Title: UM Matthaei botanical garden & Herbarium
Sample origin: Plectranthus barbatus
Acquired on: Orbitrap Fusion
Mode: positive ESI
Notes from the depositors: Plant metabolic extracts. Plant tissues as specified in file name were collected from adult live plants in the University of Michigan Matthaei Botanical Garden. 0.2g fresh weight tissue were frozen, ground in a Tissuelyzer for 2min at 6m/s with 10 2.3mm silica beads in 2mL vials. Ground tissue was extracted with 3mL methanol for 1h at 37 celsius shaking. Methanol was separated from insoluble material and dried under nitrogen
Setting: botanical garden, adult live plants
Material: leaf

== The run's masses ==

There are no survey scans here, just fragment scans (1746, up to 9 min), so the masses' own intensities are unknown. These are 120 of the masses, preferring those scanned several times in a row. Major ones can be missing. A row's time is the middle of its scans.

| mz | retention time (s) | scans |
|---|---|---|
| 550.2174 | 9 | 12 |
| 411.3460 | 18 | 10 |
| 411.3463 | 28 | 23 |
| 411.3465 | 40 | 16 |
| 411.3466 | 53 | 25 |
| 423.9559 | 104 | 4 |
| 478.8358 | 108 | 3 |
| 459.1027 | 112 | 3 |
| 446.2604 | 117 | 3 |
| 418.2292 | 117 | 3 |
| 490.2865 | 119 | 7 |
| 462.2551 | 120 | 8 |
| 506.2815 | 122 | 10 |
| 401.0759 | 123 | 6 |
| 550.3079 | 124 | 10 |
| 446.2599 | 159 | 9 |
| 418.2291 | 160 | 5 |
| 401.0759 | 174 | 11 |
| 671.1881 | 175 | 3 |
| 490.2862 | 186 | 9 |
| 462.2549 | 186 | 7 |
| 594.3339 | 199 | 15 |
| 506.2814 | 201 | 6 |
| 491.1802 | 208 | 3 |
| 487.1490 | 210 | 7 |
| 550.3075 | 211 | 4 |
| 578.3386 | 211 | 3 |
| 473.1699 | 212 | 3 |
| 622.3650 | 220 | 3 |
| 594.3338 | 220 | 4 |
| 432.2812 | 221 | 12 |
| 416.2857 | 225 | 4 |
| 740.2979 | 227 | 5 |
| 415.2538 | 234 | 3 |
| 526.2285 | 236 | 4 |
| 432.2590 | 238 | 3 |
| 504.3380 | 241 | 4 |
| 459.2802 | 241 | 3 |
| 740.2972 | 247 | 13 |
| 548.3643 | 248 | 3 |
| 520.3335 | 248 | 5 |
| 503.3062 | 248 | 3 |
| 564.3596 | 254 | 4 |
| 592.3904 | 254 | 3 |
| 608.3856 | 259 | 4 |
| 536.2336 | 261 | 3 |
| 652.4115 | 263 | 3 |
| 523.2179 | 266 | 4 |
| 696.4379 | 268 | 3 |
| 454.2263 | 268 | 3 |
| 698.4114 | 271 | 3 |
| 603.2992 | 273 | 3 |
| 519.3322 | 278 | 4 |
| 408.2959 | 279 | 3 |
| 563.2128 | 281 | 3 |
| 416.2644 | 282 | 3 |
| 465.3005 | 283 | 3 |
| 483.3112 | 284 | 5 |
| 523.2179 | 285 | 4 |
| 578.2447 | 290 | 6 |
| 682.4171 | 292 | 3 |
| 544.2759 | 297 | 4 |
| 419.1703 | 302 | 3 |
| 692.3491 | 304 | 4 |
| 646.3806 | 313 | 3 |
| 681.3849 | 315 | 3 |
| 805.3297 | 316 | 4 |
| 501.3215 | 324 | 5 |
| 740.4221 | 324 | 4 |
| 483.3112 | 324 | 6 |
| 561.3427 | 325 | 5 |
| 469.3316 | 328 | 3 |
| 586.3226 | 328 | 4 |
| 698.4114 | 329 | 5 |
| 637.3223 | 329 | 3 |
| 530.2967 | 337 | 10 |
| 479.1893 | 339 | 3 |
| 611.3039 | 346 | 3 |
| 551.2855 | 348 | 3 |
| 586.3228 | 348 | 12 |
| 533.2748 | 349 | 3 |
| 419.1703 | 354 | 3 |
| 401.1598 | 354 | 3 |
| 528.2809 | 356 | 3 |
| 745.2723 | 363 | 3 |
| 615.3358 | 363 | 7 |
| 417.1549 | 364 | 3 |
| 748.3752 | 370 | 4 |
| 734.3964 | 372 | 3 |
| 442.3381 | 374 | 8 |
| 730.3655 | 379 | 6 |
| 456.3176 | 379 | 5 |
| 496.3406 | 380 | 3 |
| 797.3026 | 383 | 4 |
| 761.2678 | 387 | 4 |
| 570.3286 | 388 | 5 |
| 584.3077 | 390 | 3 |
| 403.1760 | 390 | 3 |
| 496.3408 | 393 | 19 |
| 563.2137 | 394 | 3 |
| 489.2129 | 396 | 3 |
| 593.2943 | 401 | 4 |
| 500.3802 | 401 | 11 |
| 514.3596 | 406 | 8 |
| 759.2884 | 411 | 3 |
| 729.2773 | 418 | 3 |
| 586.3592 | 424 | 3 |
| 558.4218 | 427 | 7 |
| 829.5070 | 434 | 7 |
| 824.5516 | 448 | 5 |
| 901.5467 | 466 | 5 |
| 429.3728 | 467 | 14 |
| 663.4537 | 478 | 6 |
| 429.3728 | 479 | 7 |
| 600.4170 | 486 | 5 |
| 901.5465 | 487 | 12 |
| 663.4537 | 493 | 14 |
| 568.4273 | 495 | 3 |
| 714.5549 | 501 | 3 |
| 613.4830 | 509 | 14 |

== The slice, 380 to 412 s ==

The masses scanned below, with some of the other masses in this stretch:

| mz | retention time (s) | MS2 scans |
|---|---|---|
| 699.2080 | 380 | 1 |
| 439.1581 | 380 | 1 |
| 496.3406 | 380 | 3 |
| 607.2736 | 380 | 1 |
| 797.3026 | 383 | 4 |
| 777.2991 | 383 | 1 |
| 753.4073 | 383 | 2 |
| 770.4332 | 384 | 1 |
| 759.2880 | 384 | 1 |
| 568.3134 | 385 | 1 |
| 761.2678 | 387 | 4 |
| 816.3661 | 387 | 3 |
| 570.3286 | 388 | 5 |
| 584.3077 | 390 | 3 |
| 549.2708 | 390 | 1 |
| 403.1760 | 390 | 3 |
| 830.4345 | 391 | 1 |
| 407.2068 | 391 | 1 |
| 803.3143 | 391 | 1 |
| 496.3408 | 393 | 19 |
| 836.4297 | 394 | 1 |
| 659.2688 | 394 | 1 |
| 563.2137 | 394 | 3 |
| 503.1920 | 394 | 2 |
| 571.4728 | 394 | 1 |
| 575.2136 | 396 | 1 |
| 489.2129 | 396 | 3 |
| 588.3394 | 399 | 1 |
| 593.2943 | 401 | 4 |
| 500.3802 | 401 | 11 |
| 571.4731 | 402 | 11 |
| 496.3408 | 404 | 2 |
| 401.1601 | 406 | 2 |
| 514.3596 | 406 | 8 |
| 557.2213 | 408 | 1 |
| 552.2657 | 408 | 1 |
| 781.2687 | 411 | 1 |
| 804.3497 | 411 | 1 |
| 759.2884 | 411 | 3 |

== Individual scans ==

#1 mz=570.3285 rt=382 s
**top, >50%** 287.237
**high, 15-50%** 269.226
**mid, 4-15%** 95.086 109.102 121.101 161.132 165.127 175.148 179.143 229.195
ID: Ion formula probably C29H48NO10+. This ion alone may not settle the call. Estimated probability 0.75.
Annotated peaks:
- 287.237 C20H31O+
- 269.226 C20H29+
- 229.195 C17H25+
- 179.143 C12H19O+
- 175.148 C13H19+
- 165.127 C11H17O+
- 161.132 C12H17+
- 121.101 C9H13+
- 109.102 C8H13+
- 95.086 C7H11+

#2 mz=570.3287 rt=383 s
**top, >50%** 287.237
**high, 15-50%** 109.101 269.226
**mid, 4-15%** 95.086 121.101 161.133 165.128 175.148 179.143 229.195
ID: Ion formula probably C29H48NO10+. This ion alone may not settle the call. Estimated probability 0.74.
Annotated peaks:
- 287.237 C20H31O+
- 269.226 C20H29+
- 229.195 C17H25+
- 179.143 C12H19O+
- 175.148 C13H19+
- 165.128 C11H17O+
- 161.133 C12H17+
- 121.101 C9H13+
- 109.101 C8H13+
- 95.086 C7H11+

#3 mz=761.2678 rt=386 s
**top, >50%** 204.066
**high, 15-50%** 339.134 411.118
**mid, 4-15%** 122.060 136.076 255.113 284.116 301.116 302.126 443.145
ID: Fragments with one fitting formula: 136.076 C8H10NO+, 122.060 C7H8NO+. No formula scored well. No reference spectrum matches.

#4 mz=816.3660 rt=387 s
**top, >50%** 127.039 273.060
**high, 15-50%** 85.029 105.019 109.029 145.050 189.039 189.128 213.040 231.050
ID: Ion C38H58NO18+, likely [M+NH4]+ of C38H54O18; structure open. Estimated probability 0.93.
Annotated peaks:
- 273.060 C11H13O8+
- 231.050 C9H11O7+
- 213.040 C9H9O6+
- 189.128 C13H17O+
- 189.039 C7H9O6+
- 145.050 C6H9O4+
- 127.039 C6H7O3+
- 109.029 C6H5O2+
- 105.019 C3H5O4+
- 85.029 C4H5O2+

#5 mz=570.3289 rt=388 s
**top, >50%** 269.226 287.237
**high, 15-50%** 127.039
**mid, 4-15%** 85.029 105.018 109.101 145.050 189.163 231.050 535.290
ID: Fragments with one fitting formula: 145.050 C6H9O4+, 127.039 C6H7O3+, 109.101 C8H13+, 105.018 C3H5O4+, 85.029 C4H5O2+. Candidate ion formulas, none certain: C29H48NO10+, score 0.44. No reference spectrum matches.

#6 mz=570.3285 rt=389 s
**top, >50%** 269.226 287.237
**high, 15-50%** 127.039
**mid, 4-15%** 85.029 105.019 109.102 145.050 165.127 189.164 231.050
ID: Candidate ion formulas, none certain: C29H48NO10+, score 0.78. Under C29H48NO10+: fragments: 287.237 C20H31O+, 269.226 C20H29+, 231.050 C9H11O7+, 189.164 C14H21+, 165.127 C11H17O+, 145.050 C6H9O4+, 127.039 C6H7O3+, 109.102 C8H13+, 105.019 C3H5O4+, 85.029 C4H5O2+. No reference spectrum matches.

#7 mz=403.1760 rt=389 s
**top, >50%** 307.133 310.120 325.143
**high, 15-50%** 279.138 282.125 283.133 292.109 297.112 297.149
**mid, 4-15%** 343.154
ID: Ion C22H27O7+, likely [M+H]+ of C22H26O7; structure open. Estimated probability 0.94. Class: Prenol lipids.
Annotated peaks:
- 343.154 C20H23O5+ (loss of C2H4O2)
- 325.143 C20H21O4+ (loss of C2H6O3)
- 310.120 C19H18O4+•
- 307.133 C20H19O3+
- 297.149 C19H21O3+
- 297.112 C18H17O4+
- 292.109 C19H16O3+•
- 283.133 C18H19O3+
- 282.125 C18H18O3+•
- 279.138 C19H19O2+

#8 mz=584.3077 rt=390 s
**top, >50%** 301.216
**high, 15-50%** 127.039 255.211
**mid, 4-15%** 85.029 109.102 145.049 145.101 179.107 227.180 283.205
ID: Ion C29H46NO11+, likely [M+NH4]+ of C29H42O11; structure open. Estimated probability 0.97. Class: Prenol lipids.
Annotated peaks:
- 301.216 C20H29O2+
- 283.205 C20H27O+
- 255.211 C19H27+
- 227.180 C17H23+
- 179.107 C11H15O2+
- 145.101 C11H13+
- 145.049 C6H9O4+
- 127.039 C6H7O3+
- 109.102 C8H13+
- 85.029 C4H5O2+

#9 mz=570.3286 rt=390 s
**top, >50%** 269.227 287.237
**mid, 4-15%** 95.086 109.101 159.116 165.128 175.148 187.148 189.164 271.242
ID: Candidate ion formulas, none certain: C29H48NO10+, score 0.67. Under C29H48NO10+: fragments: 287.237 C20H31O+, 271.242 C20H31+, 269.227 C20H29+, 189.164 C14H21+, 187.148 C14H19+, 175.148 C13H19+, 165.128 C11H17O+, 159.116 C12H15+, 109.101 C8H13+, 95.086 C7H11+. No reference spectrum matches.

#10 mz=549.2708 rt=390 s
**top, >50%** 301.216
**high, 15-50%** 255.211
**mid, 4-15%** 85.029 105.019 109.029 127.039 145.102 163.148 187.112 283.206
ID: Ion formula C29H41O10+; adduct and structure open. Estimated probability 0.91.
Annotated peaks:
- 301.216 C20H29O2+
- 283.206 C20H27O+
- 255.211 C19H27+
- 187.112 C13H15O+
- 163.148 C12H19+
- 145.102 C11H13+
- 127.039 C6H7O3+
- 109.029 C6H5O2+
- 105.019 C3H5O4+
- 85.029 C4H5O2+

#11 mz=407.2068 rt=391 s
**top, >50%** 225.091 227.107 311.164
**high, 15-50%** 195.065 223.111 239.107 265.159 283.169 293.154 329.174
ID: Ion C22H31O7+, likely [M+H]+ of C22H30O7; structure open. Estimated probability 0.99. Class: Prenol lipids.
Annotated peaks:
- 329.174 C20H25O4+ (loss of C2H6O3)
- 311.164 C20H23O3+
- 293.154 C20H21O2+
- 283.169 C19H23O2+
- 265.159 C19H21O+
- 227.107 C15H15O2+
- 223.111 C16H15O+
- 195.065 C10H11O4+
Possible structures for C22H30O7 [M+H]+ (probability):
- 16% CC(=O)OC1CCC2(C)C3=C(C(=O)C4(CC4C)C(O)C3=O)C(O)C(O)C2C1(C)C
- 84% none of these

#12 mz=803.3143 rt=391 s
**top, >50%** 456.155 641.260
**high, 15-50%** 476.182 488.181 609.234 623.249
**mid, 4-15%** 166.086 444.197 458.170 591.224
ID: Ion C41H47N4O13+, likely [M+H]+ of C41H46N4O13; structure open. Estimated probability 0.99. Class: Tetrapyrroles and derivatives.
Annotated peaks:
- 488.181 C27H26N3O6+
- 476.182 C26H26N3O6+
- 458.170 C26H24N3O5+
- 456.155 C26H22N3O5+
- 166.086 C9H12NO2+

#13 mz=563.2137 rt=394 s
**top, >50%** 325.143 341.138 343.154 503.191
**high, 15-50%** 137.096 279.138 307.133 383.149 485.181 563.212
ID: Ion formula C28H35O12+; adduct and structure open. Estimated probability 1.00.
Annotated peaks:
- 563.212 C28H35O12+ precursor
- 503.191 C26H31O10+ (loss of C2H4O2)
- 485.181 C26H29O9+ (loss of C2H6O3)
- 383.149 C22H23O6+
- 343.154 C20H23O5+
- 341.138 C20H21O5+
- 325.143 C20H21O4+
- 307.133 C20H19O3+
- 279.138 C19H19O2+
- 137.096 C9H13O+

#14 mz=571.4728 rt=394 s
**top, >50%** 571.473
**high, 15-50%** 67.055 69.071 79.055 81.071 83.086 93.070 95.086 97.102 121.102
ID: Ion formula probably C37H63O4+.
Annotated peaks:
- 571.473 C37H63O4+ precursor
- 121.102 C9H13+
- 97.102 C7H13+
- 95.086 C7H11+
- 93.070 C7H9+
- 83.086 C6H11+
- 81.071 C6H9+
- 79.055 C6H7+
- 69.071 C5H9+
- 67.055 C5H7+

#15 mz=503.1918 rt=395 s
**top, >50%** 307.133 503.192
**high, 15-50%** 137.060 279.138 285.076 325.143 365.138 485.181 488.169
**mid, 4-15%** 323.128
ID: Ion formula probably C26H31O10+. Estimated probability 0.63.
Annotated peaks:
- 503.192 C26H31O10+ precursor
- 488.169 C25H28O10+•
- 485.181 C26H29O9+ (loss of H2O)
- 365.138 C22H21O5+
- 325.143 C20H21O4+
- 323.128 C20H19O4+
- 307.133 C20H19O3+
- 285.076 C16H13O5+
- 279.138 C19H19O2+
- 137.060 C8H9O2+

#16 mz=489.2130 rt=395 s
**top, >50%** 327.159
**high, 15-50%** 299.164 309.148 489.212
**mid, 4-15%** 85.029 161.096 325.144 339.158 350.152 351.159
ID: Ion formula C26H33O9+; adduct and structure open. Estimated probability 0.99.
Annotated peaks:
- 489.212 C26H33O9+ precursor
- 351.159 C22H23O4+
- 339.158 C21H23O4+
- 327.159 C20H23O4+
- 325.144 C20H21O4+
- 309.148 C20H21O3+
- 299.164 C19H23O3+
- 161.096 C11H13O+
- 85.029 C4H5O2+

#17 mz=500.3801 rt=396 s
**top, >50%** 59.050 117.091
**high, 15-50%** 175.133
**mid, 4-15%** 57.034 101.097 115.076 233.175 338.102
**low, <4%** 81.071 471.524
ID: Likely PPG (8), CC(O)COC(C)COC(C)COC(C)COC(C)COC(C)COC(C)COC(C)CO (C24H50O9, [M+NH4]+). Estimated probability 0.72. Class: Organooxygen compounds.
Annotated peaks:
- 233.175 C12H25O4+
- 175.133 C9H19O3+
- 117.091 C6H13O2+
- 115.076 C6H11O2+
- 101.097 C6H13O+
- 59.050 C3H7O+
- 57.034 C3H5O+
Possible structures for C24H50O9 [M+NH4]+ (probability):
- 72% PPG (8), CC(O)COC(C)COC(C)COC(C)COC(C)COC(C)COC(C)COC(C)CO
- 6% CC(O)COC(C)COC(C)COC(C)COCC(C)OCC(C)OCC(C)OCC(C)O
- 22% none of these

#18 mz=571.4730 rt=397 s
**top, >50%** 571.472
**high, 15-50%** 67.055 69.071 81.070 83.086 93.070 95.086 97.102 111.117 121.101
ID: Ion formula probably C37H63O4+.
Annotated peaks:
- 571.472 C37H63O4+ precursor
- 121.101 C9H13+
- 111.117 C8H15+
- 97.102 C7H13+
- 95.086 C7H11+
- 93.070 C7H9+
- 83.086 C6H11+
- 81.070 C6H9+
- 69.071 C5H9+
- 67.055 C5H7+

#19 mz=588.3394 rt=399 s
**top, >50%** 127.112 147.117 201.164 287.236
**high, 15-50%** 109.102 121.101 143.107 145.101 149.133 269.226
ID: Ion C29H50NO11+, likely [M+NH4]+ of C29H46O11; structure open. Estimated probability 0.96. Class: Prenol lipids.
Annotated peaks:
- 287.236 C20H31O+
- 269.226 C20H29+
- 201.164 C15H21+
- 149.133 C11H17+
- 147.117 C11H15+
- 145.101 C11H13+
- 143.107 C8H15O2+
- 127.112 C8H15O+
- 121.101 C9H13+
- 109.102 C8H13+

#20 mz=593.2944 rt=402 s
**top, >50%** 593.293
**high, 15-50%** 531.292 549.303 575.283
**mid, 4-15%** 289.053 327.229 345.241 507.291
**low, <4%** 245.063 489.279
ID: Elutes with scan 19, and the two masses fit one molecule, C29H46O11, as [M+NH4]+ there and [M+Na]+ here. Likely C=C1C(OC2OC(CO)C(O)C(O)C2O)CC2C(C)(C)C(O)CCC2(C)C1CCC(C)=CCOC(=O)CC(=O)O or a close isomer (C29H46O11, [M+Na]+). Estimated probability 0.81. Class: Prenol lipids.
Annotated peaks:
- 593.293 C29H46NaO11+ precursor
- 575.283 C29H44NaO10+ (loss of H2O)
- 549.303 C28H46NaO9+ (loss of CO2)
- 531.292 C28H44NaO8+ (loss of CH2O3)
- 507.291 C26H44NaO8+ (loss of C3H2O3)
- 345.241 C20H34NaO3+
- 327.229 C20H32NaO2+
- 289.053 C9H14NaO9+
- 245.063 C8H14NaO7+
Possible structures for C29H46O11 [M+Na]+ (probability):
- 29% C=C1C(OC2OC(CO)C(O)C(O)C2O)CC2C(C)(C)C(O)CCC2(C)C1CCC(C)=CCOC(=O)CC(=O)O
- 11% C=C1C(OC2OC(COC(=O)CC(=O)O)C(O)C(O)C2O)CC2C(C)(C)C(O)CCC2(C)C1CCC(C)=CCO
- 60% none of these

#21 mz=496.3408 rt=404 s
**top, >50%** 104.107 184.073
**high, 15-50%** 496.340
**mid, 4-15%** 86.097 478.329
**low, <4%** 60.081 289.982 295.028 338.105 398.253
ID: Fragments are those of a lysophosphatidylcholine. Mass fits LPC 16:0, C24H50NO7P, as [M+H]+. The spectrum gives chain length, not branching or attachment site.
Annotated peaks:
- 496.340 C24H51NO7P+ precursor
- 478.329 C24H49NO6P+ (loss of H2O)
- 184.073 C5H15NO4P+
- 104.107 C5H14NO+
- 86.097 C5H12N+

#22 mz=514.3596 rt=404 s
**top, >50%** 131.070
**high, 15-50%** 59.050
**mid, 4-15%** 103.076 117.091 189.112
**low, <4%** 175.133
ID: Ion C24H52NO10+, likely [M+NH4]+ of C24H48O10; structure open. Estimated probability 0.98.
Annotated peaks:
- 189.112 C9H17O4+
- 131.070 C6H11O3+
- 117.091 C6H13O2+
- 103.076 C5H11O2+
- 59.050 C3H7O+
Possible structures for C24H48O10 [M+NH4]+ (probability):
- 16% CC(O)COC(C)COC(C)COC(C)COC(C)COC(C)COC(C)COC(C)C(=O)O (in silico)
- 8% CC(O)COC(C)COC(C)COC(C)C(=O)OC(C)COC(C)COC(C)COC(C)CO
- 4% CC(O)COC(C)COC(C)COC(C)COC(C)COC(C)COC(C)COCCC(=O)O
- 72% none of these

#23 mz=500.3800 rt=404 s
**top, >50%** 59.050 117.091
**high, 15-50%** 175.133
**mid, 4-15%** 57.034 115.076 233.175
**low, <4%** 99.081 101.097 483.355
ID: Likely PPG (8), CC(O)COC(C)COC(C)COC(C)COC(C)COC(C)COC(C)COC(C)CO (C24H50O9, [M+NH4]+). Estimated probability 0.72. Class: Organooxygen compounds.
Annotated peaks:
- 233.175 C12H25O4+
- 175.133 C9H19O3+
- 117.091 C6H13O2+
- 115.076 C6H11O2+
- 59.050 C3H7O+
- 57.034 C3H5O+
Possible structures for C24H50O9 [M+NH4]+ (probability):
- 72% PPG (8), CC(O)COC(C)COC(C)COC(C)COC(C)COC(C)COC(C)COC(C)CO
- 6% CC(O)COC(C)COC(C)COC(C)COCC(C)OCC(C)OCC(C)OCC(C)O
- 22% none of these

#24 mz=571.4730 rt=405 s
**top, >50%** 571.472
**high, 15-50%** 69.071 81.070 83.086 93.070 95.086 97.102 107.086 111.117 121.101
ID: Ion formula probably C37H63O4+.
Annotated peaks:
- 571.472 C37H63O4+ precursor
- 121.101 C9H13+
- 111.117 C8H15+
- 107.086 C8H11+
- 97.102 C7H13+
- 95.086 C7H11+
- 93.070 C7H9+
- 83.086 C6H11+
- 81.070 C6H9+
- 69.071 C5H9+

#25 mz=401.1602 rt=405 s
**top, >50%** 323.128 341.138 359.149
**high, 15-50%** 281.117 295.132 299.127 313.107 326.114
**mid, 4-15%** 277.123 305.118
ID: Ion C22H25O7+, likely [M+H]+ of C22H24O7; structure open. Estimated probability 0.84. Class: Prenol lipids.
Annotated peaks:
- 359.149 C20H23O6+ (loss of C2H2O)
- 341.138 C20H21O5+ (loss of C2H4O2)
- 326.114 C19H18O5+•
- 323.128 C20H19O4+ (loss of C2H6O3)
- 313.107 C18H17O5+ (loss of C4H8O2)
- 305.118 C20H17O3+
- 281.117 C18H17O3+
- 277.123 C19H17O2+

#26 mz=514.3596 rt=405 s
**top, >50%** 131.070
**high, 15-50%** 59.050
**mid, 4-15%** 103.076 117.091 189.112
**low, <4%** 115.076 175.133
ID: Ion C24H52NO10+, likely [M+NH4]+ of C24H48O10; structure open. Estimated probability 0.98.
Annotated peaks:
- 189.112 C9H17O4+
- 131.070 C6H11O3+
- 117.091 C6H13O2+
- 103.076 C5H11O2+
- 59.050 C3H7O+
Possible structures for C24H48O10 [M+NH4]+ (probability):
- 16% CC(O)COC(C)COC(C)COC(C)COC(C)COC(C)COC(C)COC(C)C(=O)O (in silico)
- 8% CC(O)COC(C)COC(C)COC(C)C(=O)OC(C)COC(C)COC(C)COC(C)CO
- 4% CC(O)COC(C)COC(C)COC(C)COC(C)COC(C)COC(C)COCCC(=O)O
- 72% none of these

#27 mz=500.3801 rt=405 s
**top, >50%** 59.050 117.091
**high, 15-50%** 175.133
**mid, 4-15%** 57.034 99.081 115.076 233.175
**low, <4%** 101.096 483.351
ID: Likely PPG (8), CC(O)COC(C)COC(C)COC(C)COC(C)COC(C)COC(C)COC(C)CO (C24H50O9, [M+NH4]+). Estimated probability 0.72. Class: Organooxygen compounds.
Annotated peaks:
- 233.175 C12H25O4+
- 175.133 C9H19O3+
- 117.091 C6H13O2+
- 115.076 C6H11O2+
- 99.081 C6H11O+
- 59.050 C3H7O+
- 57.034 C3H5O+
Possible structures for C24H50O9 [M+NH4]+ (probability):
- 72% PPG (8), CC(O)COC(C)COC(C)COC(C)COC(C)COC(C)COC(C)COC(C)CO
- 6% CC(O)COC(C)COC(C)COC(C)COCC(C)OCC(C)OCC(C)OCC(C)O
- 22% none of these

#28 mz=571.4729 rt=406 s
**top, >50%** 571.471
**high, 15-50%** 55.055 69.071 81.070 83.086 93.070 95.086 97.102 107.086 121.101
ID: Ion formula probably C37H63O4+.
Annotated peaks:
- 571.471 C37H63O4+ precursor
- 121.101 C9H13+
- 107.086 C8H11+
- 97.102 C7H13+
- 95.086 C7H11+
- 93.070 C7H9+
- 83.086 C6H11+
- 81.070 C6H9+
- 69.071 C5H9+
- 55.055 C4H7+

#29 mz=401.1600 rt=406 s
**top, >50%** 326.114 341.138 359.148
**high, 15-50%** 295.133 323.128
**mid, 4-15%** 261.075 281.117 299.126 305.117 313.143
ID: Ion C22H25O7+, likely [M+H]+ of C22H24O7; structure open. Estimated probability 0.84. Class: Prenol lipids.
Annotated peaks:
- 359.148 C20H23O6+ (loss of C2H2O)
- 341.138 C20H21O5+ (loss of C2H4O2)
- 326.114 C19H18O5+•
- 323.128 C20H19O4+ (loss of C2H6O3)
- 313.143 C19H21O4+ (loss of C3H4O3)
- 305.117 C20H17O3+
- 295.133 C19H19O3+
- 281.117 C18H17O3+
- 261.075 C14H13O5+

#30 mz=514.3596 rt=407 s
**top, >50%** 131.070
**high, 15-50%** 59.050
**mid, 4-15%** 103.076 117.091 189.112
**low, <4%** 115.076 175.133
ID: Ion C24H52NO10+, likely [M+NH4]+ of C24H48O10; structure open. Estimated probability 0.98.
Annotated peaks:
- 189.112 C9H17O4+
- 131.070 C6H11O3+
- 117.091 C6H13O2+
- 103.076 C5H11O2+
- 59.050 C3H7O+
Possible structures for C24H48O10 [M+NH4]+ (probability):
- 16% CC(O)COC(C)COC(C)COC(C)COC(C)COC(C)COC(C)COC(C)C(=O)O (in silico)
- 8% CC(O)COC(C)COC(C)COC(C)C(=O)OC(C)COC(C)COC(C)COC(C)CO
- 4% CC(O)COC(C)COC(C)COC(C)COC(C)COC(C)COC(C)COCCC(=O)O
- 72% none of these

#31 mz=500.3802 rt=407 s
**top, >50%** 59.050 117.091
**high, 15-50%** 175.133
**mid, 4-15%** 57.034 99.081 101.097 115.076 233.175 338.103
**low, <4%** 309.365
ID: Likely PPG (8), CC(O)COC(C)COC(C)COC(C)COC(C)COC(C)COC(C)COC(C)CO (C24H50O9, [M+NH4]+). Estimated probability 0.72. Class: Organooxygen compounds.
Annotated peaks:
- 233.175 C12H25O4+
- 175.133 C9H19O3+
- 117.091 C6H13O2+
- 115.076 C6H11O2+
- 101.097 C6H13O+
- 99.081 C6H11O+
- 59.050 C3H7O+
- 57.034 C3H5O+
Possible structures for C24H50O9 [M+NH4]+ (probability):
- 72% PPG (8), CC(O)COC(C)COC(C)COC(C)COC(C)COC(C)COC(C)COC(C)CO
- 6% CC(O)COC(C)COC(C)COC(C)COCC(C)OCC(C)OCC(C)OCC(C)O
- 22% none of these

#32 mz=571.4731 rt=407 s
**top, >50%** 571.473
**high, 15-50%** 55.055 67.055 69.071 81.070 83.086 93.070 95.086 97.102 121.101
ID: Ion formula probably C37H63O4+.
Annotated peaks:
- 571.473 C37H63O4+ precursor
- 121.101 C9H13+
- 97.102 C7H13+
- 95.086 C7H11+
- 93.070 C7H9+
- 83.086 C6H11+
- 81.070 C6H9+
- 69.071 C5H9+
- 67.055 C5H7+
- 55.055 C4H7+

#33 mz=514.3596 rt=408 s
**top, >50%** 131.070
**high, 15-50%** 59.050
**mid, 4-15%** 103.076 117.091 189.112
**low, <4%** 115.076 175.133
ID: Ion C24H52NO10+, likely [M+NH4]+ of C24H48O10; structure open. Estimated probability 0.98.
Annotated peaks:
- 189.112 C9H17O4+
- 131.070 C6H11O3+
- 117.091 C6H13O2+
- 103.076 C5H11O2+
- 59.050 C3H7O+
Possible structures for C24H48O10 [M+NH4]+ (probability):
- 16% CC(O)COC(C)COC(C)COC(C)COC(C)COC(C)COC(C)COC(C)C(=O)O (in silico)
- 8% CC(O)COC(C)COC(C)COC(C)C(=O)OC(C)COC(C)COC(C)COC(C)CO
- 4% CC(O)COC(C)COC(C)COC(C)COC(C)COC(C)COC(C)COCCC(=O)O
- 72% none of these

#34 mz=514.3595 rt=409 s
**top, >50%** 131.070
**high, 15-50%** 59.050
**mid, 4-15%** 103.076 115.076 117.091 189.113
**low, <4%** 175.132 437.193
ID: Ion C24H52NO10+, likely [M+NH4]+ of C24H48O10; structure open. Estimated probability 0.98.
Annotated peaks:
- 189.113 C9H17O4+
- 131.070 C6H11O3+
- 117.091 C6H13O2+
- 115.076 C6H11O2+
- 103.076 C5H11O2+
- 59.050 C3H7O+
Possible structures for C24H48O10 [M+NH4]+ (probability):
- 16% CC(O)COC(C)COC(C)COC(C)COC(C)COC(C)COC(C)COC(C)C(=O)O (in silico)
- 8% CC(O)COC(C)COC(C)COC(C)C(=O)OC(C)COC(C)COC(C)COC(C)CO
- 4% CC(O)COC(C)COC(C)COC(C)COC(C)COC(C)COC(C)COCCC(=O)O
- 72% none of these

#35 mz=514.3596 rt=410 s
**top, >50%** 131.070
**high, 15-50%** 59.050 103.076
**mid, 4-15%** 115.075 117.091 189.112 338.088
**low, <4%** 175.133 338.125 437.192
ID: Ion C24H52NO10+, likely [M+NH4]+ of C24H48O10; structure open. Estimated probability 0.97.
Annotated peaks:
- 189.112 C9H17O4+
- 131.070 C6H11O3+
- 117.091 C6H13O2+
- 115.075 C6H11O2+
- 103.076 C5H11O2+
- 59.050 C3H7O+
Possible structures for C24H48O10 [M+NH4]+ (probability):
- 16% CC(O)COC(C)COC(C)COC(C)COC(C)COC(C)COC(C)COC(C)C(=O)O (in silico)
- 8% CC(O)COC(C)COC(C)COC(C)C(=O)OC(C)COC(C)COC(C)COC(C)CO
- 4% CC(O)COC(C)COC(C)COC(C)COC(C)COC(C)COC(C)COCCC(=O)O
- 72% none of these

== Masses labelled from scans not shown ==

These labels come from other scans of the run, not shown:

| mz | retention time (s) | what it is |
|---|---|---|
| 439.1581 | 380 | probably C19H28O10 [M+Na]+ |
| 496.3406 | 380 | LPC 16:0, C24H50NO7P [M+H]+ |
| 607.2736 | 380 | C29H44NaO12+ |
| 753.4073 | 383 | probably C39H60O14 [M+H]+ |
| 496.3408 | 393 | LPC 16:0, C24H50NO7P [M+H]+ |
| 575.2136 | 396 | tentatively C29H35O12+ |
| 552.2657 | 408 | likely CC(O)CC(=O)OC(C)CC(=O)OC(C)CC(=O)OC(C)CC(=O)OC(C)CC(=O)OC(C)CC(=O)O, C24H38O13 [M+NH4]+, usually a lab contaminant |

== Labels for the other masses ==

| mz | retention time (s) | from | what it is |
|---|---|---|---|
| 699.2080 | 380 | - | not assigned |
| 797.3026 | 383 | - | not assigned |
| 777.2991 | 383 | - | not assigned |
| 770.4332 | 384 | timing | probably [M+NH4]+ of the molecule that gives 753.4073 (C39H60O14) |
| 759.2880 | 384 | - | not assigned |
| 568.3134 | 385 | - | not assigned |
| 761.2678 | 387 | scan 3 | not assigned |
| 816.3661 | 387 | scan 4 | probably C38H54O18 [M+NH4]+ |
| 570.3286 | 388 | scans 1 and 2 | tentatively C29H48NO10+ |
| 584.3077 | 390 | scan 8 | probably C29H42O11 [M+NH4]+ |
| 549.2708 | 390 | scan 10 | C29H41O10+ |
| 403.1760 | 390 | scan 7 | probably C22H26O7 [M+H]+ |
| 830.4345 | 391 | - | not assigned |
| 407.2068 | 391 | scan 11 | probably C22H30O7 [M+H]+ |
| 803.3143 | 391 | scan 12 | probably C41H46N4O13 [M+H]+ |
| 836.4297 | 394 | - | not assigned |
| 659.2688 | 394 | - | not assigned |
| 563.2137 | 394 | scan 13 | C28H35O12+ |
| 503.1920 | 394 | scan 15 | tentatively C26H31O10+ |
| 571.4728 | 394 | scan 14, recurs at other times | tentatively C37H63O4+ (perhaps background, or a peak's tail) |
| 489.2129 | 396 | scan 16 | C26H33O9+ |
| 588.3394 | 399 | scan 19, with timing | probably [M+NH4]+ of the molecule that gives 593.2943 (C29H46O11) |
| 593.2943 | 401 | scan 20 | likely C=C1C(OC2OC(CO)C(O)C(O)C2O)CC2C(C)(C)C(O)CCC2(C)C1CCC(C)=CCOC(=O)CC(=O)O or an isomer, C29H46O11 [M+Na]+ |
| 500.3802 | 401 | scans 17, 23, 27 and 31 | likely PPG (8), C24H50O9 [M+NH4]+, usually a lab contaminant |
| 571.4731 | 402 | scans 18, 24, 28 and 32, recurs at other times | tentatively C37H63O4+ (perhaps background, or a peak's tail) |
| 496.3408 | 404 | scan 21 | LPC 16:0, C24H50NO7P [M+H]+ |
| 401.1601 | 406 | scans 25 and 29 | probably C22H24O7 [M+H]+ |
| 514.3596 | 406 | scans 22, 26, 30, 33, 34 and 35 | probably C24H48O10 [M+NH4]+ |
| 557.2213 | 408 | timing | probably [M+Na]+ of the molecule that gives 552.2657 (C24H38O13), usually a lab contaminant |
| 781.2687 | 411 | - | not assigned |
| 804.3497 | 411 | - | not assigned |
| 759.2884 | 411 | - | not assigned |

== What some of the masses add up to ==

- At 383 s, 2 masses probably come from one molecule, C39H60O14: 753.4073 [M+H]+ and 770.4332 [M+NH4]+.
- At 401 s, 2 masses probably come from one molecule, likely C=C1C(OC2OC(CO)C(O)C(O)C2O)CC2C(C)(C)C(O)CCC2(C)C1CCC(C)=CCOC(=O)CC(=O)O or an isomer (C29H46O11): 593.2943 [M+Na]+ and 588.3394 [M+NH4]+.
- At 408 s, 2 masses probably come from one molecule, likely CC(O)CC(=O)OC(C)CC(=O)OC(C)CC(=O)OC(C)CC(=O)OC(C)CC(=O)OC(C)CC(=O)O (C24H38O13), usually a lab contaminant: 552.2657 [M+NH4]+ and 557.2213 [M+Na]+.